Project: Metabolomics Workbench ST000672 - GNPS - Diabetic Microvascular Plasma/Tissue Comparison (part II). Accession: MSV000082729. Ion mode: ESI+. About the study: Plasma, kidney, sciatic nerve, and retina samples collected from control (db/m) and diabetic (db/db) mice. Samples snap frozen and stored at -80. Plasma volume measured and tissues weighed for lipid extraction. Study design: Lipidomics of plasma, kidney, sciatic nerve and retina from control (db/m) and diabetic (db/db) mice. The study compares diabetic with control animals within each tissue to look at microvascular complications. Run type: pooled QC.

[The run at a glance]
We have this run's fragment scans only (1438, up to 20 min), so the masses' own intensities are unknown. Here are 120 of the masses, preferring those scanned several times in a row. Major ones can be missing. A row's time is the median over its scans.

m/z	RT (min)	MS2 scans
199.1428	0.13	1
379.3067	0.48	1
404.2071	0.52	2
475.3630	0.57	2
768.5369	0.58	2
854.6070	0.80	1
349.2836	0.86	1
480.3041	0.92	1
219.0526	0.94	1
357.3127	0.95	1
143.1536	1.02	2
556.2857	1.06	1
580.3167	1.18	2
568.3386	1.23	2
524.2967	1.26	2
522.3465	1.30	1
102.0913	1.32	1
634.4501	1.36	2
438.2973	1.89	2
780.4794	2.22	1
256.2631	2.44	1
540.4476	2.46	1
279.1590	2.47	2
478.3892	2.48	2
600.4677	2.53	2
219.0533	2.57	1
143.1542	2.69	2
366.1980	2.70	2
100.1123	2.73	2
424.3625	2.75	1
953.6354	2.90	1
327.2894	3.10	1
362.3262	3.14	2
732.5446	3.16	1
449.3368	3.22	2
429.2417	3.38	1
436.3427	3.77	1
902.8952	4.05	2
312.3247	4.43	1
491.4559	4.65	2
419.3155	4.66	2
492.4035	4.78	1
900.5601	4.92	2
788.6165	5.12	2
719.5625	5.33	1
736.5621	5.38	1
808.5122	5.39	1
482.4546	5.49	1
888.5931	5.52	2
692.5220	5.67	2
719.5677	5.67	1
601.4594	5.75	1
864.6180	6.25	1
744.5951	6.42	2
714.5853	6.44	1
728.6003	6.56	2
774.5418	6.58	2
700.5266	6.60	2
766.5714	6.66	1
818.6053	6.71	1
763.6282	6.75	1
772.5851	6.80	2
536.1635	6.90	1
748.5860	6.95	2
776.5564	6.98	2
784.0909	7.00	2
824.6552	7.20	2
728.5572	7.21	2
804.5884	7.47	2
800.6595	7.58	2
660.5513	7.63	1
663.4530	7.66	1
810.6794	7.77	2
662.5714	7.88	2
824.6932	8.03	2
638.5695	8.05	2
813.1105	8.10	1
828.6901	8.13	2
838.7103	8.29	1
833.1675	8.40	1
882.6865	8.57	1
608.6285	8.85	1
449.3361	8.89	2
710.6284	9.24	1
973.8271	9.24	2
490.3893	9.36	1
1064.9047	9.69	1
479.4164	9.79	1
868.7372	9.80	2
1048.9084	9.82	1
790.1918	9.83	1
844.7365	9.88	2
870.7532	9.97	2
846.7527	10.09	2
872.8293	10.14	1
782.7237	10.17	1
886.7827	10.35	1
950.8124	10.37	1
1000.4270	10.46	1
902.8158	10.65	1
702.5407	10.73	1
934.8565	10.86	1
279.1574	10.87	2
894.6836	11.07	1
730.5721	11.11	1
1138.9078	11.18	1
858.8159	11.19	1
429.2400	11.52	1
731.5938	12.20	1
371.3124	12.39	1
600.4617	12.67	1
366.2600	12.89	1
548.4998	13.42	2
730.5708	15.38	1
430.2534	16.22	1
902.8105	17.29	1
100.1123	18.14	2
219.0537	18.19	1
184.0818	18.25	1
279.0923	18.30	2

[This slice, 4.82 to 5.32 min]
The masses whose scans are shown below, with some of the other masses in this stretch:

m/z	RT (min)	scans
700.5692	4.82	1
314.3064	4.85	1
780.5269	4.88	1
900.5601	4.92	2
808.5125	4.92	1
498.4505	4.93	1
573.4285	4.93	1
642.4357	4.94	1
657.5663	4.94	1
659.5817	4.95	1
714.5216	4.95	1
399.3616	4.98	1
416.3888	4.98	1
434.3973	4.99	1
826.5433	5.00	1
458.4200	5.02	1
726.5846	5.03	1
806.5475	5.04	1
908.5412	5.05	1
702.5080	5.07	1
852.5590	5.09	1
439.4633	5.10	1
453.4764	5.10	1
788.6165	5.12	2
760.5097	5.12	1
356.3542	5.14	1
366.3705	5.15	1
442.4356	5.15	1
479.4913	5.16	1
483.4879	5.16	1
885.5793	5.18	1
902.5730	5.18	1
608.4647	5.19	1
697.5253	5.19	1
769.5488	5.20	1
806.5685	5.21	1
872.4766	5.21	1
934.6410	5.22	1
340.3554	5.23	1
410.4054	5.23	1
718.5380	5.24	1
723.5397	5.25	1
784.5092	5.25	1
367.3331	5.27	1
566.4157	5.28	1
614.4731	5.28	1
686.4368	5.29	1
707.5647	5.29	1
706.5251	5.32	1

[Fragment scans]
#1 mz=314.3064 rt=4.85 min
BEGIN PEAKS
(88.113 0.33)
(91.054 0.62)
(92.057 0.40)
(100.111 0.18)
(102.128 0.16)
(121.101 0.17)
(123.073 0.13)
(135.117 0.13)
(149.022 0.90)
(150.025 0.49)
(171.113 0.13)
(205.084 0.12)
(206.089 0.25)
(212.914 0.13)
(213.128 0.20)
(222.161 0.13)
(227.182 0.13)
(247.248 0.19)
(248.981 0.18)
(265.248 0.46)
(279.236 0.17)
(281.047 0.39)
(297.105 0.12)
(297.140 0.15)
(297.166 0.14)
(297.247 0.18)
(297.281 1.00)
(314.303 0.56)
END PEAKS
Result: Neutral losses: NH3 to 297.281. Small ions: 102.128 C6H16N+, 91.054 C7H7+, 88.113 C5H14N+. Commonly read as 91.054 (benzyl or tropylium), though other structures fit. Formula: undetermined. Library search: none.

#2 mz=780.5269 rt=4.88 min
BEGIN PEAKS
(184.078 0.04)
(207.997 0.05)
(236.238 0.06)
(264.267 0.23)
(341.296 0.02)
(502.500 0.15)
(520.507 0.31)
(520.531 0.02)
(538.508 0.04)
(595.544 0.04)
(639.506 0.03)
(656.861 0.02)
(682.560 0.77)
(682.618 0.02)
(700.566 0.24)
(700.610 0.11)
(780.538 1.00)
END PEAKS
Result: C40H78NO11S+; most likely C40H77NO11S as [M+H]+. No structure assigned. Likely class: Sphingolipids.
Assigned peaks:
  m/z 184.078 C9H14NOS+
  m/z 236.238 C16H30N+
  m/z 264.267 C18H34N+
  m/z 502.500 C34H64NO+
  m/z 520.507 C34H66NO2+
  m/z 682.560 C40H76NO7+ (H2O4S lost)
  m/z 780.538 C40H78NO11S+ precursor

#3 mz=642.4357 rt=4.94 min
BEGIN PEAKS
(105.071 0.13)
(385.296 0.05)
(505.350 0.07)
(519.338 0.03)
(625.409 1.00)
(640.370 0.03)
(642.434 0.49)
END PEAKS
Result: Best ion formula, uncertain: C38H60NO7+.
Candidates for C38H56O7 [M+NH4]+, with the chance of each:
  CCCCCCCCCCCCCCCC(=O)OCC(O)C1OC(c2ccc(C)cc2)OC2COC(c3ccc(C)cc3)OC21 (in silico) (0.10)
  not listed (0.90)
Assigned peaks:
  m/z 105.071 C8H9+
  m/z 385.296 C22H41O5+
  m/z 505.350 C30H49O6+
  m/z 625.409 C38H57O7+ (NH3 lost)
  m/z 642.434 C38H60NO7+ precursor

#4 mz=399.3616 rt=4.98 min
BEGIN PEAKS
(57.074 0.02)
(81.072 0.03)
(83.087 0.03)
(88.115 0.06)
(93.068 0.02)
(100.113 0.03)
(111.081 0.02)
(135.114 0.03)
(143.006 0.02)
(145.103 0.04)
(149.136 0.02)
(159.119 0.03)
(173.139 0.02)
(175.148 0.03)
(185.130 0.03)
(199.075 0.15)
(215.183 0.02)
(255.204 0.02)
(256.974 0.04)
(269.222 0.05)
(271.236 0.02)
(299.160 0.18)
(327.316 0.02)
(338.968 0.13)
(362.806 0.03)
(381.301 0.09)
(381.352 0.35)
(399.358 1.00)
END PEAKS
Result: Neutral losses: H2O to 381.352. Small ions: 100.113 C6H14N+, 83.087 C6H11+. Formula: undetermined. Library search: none.

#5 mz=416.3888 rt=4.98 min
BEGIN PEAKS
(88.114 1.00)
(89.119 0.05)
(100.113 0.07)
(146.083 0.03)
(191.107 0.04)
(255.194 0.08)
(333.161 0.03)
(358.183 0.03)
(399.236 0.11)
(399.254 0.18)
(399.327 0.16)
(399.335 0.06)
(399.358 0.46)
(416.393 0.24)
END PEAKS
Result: Best ion formula, uncertain: C28H50NO+. A better scan would help confirm this.

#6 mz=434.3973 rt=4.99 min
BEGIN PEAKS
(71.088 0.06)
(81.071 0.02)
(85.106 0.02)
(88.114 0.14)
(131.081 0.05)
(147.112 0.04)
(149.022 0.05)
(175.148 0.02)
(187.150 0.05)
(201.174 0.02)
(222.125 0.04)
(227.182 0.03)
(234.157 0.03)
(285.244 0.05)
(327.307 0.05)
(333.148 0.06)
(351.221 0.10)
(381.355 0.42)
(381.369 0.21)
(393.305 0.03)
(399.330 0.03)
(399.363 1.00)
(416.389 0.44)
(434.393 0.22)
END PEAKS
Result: Neutral losses: H2O to 416.389, H2O + NH3 to 399.363. Ranked ion formulas (unconfirmed): C28H52NO2+ 0.95. If right, neutral C28H51NO2, [M+H]+. Under C28H52NO2+: assigned product ions: 416.389 C28H50NO+, 399.363 C28H47O+, 381.355 C28H45+. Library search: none.

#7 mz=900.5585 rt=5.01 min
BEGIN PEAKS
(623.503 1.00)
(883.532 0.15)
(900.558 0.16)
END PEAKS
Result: C47H83NO13P+; most likely C47H79O13P as [M+NH4]+. No structure assigned.
Assigned peaks:
  m/z 883.532 C47H80O13P+ (NH3 lost)
  m/z 900.558 C47H83NO13P+ precursor

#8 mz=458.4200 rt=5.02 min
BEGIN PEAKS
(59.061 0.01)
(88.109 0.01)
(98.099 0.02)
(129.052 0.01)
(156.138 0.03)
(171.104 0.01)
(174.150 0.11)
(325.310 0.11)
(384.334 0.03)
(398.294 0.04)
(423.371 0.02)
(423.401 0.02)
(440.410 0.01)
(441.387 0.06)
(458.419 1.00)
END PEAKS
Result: Best ion formula, uncertain: C27H56NO4+.
Assigned peaks:
  m/z 156.138 C9H18NO+
  m/z 174.150 C9H20NO2+
  m/z 325.310 C21H41O2+
  m/z 440.410 C27H54NO3+ (H2O lost)
  m/z 458.419 C27H56NO4+ precursor

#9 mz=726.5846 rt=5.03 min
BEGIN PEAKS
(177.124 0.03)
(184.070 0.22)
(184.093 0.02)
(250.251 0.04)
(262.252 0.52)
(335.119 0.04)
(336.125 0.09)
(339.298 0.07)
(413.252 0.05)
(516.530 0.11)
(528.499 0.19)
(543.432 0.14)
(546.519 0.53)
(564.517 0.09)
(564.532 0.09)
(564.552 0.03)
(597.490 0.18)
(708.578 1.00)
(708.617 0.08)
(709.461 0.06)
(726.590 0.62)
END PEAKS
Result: The ion is C42H80NO8+.
Assigned peaks:
  m/z 262.252 C18H32N+
  m/z 413.252 C22H37O7+
  m/z 528.499 C32H66NO4+
  m/z 546.519 C40H66+•
  m/z 564.517 C39H66NO+
  m/z 564.532 C36H70NO3+
  m/z 597.490 C39H65O4+
  m/z 708.578 C42H78NO7+ (H2O lost)
  m/z 726.590 C42H80NO8+ precursor

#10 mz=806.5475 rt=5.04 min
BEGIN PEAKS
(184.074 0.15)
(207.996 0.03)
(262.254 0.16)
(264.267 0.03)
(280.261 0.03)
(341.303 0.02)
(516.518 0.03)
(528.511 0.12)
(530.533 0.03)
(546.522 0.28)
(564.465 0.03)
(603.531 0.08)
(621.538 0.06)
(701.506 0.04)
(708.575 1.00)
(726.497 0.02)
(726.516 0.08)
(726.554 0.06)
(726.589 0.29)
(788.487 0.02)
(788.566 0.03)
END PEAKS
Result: The ion is C42H80NO11S+.
Assigned peaks:
  m/z 262.254 C18H32N+
  m/z 546.522 C36H68NO2+
  m/z 726.589 C42H80NO8+ (SO3 lost)

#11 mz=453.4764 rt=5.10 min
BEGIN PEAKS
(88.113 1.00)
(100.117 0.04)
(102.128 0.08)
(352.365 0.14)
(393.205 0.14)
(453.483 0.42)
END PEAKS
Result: Best ion formula, uncertain: C29H61N2O+. A better scan would help confirm this.
Assigned peaks:
  m/z 88.113 C5H14N+
  m/z 102.128 C6H16N+
  m/z 453.483 C29H61N2O+ precursor

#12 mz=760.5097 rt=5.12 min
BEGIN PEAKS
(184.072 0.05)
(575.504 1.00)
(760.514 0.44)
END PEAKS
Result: Best ion formula, uncertain: C40H75NO10P+.
Assigned peaks:
  m/z 184.072 C5H15NO4P+
  m/z 575.504 C37H67O4+
  m/z 760.514 C40H75NO10P+ precursor

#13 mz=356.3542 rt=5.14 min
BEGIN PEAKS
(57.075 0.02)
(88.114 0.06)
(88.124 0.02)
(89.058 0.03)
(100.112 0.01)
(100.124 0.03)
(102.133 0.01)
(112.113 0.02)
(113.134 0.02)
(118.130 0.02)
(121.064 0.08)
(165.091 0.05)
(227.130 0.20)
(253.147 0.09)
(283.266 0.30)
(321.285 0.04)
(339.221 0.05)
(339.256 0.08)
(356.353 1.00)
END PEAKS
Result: Best ion formula, uncertain: C22H46NO2+. A better scan would help confirm this.

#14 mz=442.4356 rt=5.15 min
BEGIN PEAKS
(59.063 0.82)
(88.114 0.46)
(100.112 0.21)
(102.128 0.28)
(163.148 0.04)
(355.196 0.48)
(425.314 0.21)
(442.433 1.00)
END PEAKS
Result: Small ions: 163.148 C12H19+, 102.128 C6H16N+, 100.112 C6H14N+. Formula: undetermined. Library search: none.

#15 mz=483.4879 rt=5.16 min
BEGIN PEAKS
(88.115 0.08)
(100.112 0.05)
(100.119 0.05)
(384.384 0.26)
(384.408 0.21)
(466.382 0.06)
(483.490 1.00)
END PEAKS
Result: Small ions: 100.112 C6H14N+. Ranked ion formulas (unconfirmed): C30H63N2O2+ 0.31. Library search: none.

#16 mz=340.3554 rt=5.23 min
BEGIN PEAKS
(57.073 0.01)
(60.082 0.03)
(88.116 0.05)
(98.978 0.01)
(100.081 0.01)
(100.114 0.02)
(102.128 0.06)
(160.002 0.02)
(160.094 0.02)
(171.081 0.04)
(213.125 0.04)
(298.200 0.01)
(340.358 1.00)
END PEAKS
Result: Small ions: 102.128 C6H16N+, 60.082 C3H10N+. Formula: undetermined. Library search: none.

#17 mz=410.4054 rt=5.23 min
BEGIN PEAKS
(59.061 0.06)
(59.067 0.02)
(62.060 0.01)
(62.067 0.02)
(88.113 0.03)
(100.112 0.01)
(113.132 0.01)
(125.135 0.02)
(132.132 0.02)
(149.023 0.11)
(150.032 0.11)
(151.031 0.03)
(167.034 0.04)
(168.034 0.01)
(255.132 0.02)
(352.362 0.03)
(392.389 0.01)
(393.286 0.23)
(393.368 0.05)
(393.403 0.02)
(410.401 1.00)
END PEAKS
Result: Small ions: 100.112 C6H14N+, 88.113 C5H14N+, 59.061 C2H7N2+. Formula: undetermined. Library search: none.

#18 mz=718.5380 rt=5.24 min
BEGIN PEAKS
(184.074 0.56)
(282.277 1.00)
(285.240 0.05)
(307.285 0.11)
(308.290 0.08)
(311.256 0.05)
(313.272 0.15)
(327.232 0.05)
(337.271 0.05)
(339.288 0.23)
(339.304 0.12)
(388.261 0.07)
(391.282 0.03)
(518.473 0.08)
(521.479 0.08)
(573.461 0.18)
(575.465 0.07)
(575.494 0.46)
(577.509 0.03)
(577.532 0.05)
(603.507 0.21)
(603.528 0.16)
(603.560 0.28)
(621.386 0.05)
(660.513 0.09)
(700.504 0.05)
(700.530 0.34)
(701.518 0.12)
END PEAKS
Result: [M+H]+ of PC 31:1, C39H76NO8P (rule-based lipid annotation). Only the total of carbons and double bonds is known.
Assigned peaks:
  m/z 184.074 C5H15NO4P+
  m/z 313.272 C19H37O3+
  m/z 339.288 C21H39O3+
  m/z 339.304 C25H39+
  m/z 388.261 C20H39NO4P+
  m/z 575.465 C36H63O5+
  m/z 577.532 C34H74O4P+
  m/z 700.530 C39H75NO7P+ (H2O lost)
  m/z 701.518 C39H74O8P+ (NH3 lost)

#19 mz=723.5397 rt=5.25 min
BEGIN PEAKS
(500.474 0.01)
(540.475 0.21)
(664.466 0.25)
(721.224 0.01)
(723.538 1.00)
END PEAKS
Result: Tentatively the lipid SM 34:2;O2 (C39H77N2O6P, [M+Na]+).
Assigned peaks:
  m/z 664.466 C36H68NNaO6P+ (C3H9N lost)
  m/z 723.538 C39H77N2NaO6P+ precursor

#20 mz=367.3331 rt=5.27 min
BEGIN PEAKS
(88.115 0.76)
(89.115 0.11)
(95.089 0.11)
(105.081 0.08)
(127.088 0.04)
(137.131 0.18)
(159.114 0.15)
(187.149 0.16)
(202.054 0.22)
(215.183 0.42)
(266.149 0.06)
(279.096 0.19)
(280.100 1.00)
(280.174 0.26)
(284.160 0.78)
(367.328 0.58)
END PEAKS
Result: Best ion formula, uncertain: C27H43+. A better scan would help confirm this.

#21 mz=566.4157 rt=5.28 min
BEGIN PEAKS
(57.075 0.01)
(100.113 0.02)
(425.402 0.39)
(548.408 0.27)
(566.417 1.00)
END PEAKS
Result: Likely the lipid LPE 24:0 (C29H60NO7P, [M+H]+).
Assigned peaks:
  m/z 100.113 C6H14N+
  m/z 425.402 C27H53O3+
  m/z 548.408 C29H59NO6P+ (H2O lost)
  m/z 566.417 C29H61NO7P+ precursor

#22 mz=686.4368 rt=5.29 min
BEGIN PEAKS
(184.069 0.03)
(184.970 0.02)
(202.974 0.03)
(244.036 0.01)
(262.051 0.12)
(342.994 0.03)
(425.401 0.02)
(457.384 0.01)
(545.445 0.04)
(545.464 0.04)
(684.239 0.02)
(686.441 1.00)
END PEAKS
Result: Tentatively the lipid PS O-30:4 (C36H64NO9P, [M+H]+).
Assigned peaks:
  m/z 202.974 C6H4O6P+
  m/z 244.036 C9H11NO5P+
  m/z 425.401 C27H53O3+
  m/z 686.441 C36H65NO9P+ precursor

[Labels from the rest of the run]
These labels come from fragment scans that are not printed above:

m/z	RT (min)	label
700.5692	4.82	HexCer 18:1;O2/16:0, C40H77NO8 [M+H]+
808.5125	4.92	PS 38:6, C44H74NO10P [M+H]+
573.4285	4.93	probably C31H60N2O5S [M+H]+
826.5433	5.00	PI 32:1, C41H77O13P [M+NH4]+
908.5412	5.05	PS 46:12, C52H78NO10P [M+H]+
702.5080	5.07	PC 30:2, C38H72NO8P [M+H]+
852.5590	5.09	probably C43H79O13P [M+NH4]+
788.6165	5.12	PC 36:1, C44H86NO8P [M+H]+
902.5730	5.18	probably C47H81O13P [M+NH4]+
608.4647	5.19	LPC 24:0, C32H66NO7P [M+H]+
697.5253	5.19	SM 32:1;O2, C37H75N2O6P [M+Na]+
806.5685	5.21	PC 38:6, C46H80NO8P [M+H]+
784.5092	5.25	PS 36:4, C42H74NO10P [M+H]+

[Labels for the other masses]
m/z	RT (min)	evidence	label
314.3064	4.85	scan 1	no label
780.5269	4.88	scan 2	probably C40H77NO11S [M+H]+
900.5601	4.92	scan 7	probably C47H79O13P [M+NH4]+
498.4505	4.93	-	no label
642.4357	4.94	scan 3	tentatively C38H60NO7+
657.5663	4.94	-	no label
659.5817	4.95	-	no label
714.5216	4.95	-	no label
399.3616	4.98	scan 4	no label
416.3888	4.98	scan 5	tentatively C28H50NO+
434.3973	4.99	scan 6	no label
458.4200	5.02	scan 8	tentatively C27H56NO4+
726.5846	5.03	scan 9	C42H80NO8+
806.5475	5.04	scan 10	C42H80NO11S+
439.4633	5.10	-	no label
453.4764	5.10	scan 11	tentatively C29H61N2O+
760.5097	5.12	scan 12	tentatively C40H75NO10P+
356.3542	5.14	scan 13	tentatively C22H46NO2+
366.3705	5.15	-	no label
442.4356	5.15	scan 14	no label
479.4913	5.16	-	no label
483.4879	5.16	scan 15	no label
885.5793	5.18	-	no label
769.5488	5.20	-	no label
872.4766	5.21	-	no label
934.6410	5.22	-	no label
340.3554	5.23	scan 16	no label
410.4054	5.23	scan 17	no label
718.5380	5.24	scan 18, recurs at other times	PC 31:1, C39H76NO8P [M+H]+ (perhaps background, or a peak's tail)
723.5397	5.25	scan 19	tentatively SM 34:2;O2, C39H77N2O6P [M+Na]+
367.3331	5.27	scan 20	tentatively C27H43+
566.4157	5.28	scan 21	likely LPE 24:0, C29H60NO7P [M+H]+
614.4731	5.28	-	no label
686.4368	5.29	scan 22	tentatively PS O-30:4, C36H64NO9P [M+H]+
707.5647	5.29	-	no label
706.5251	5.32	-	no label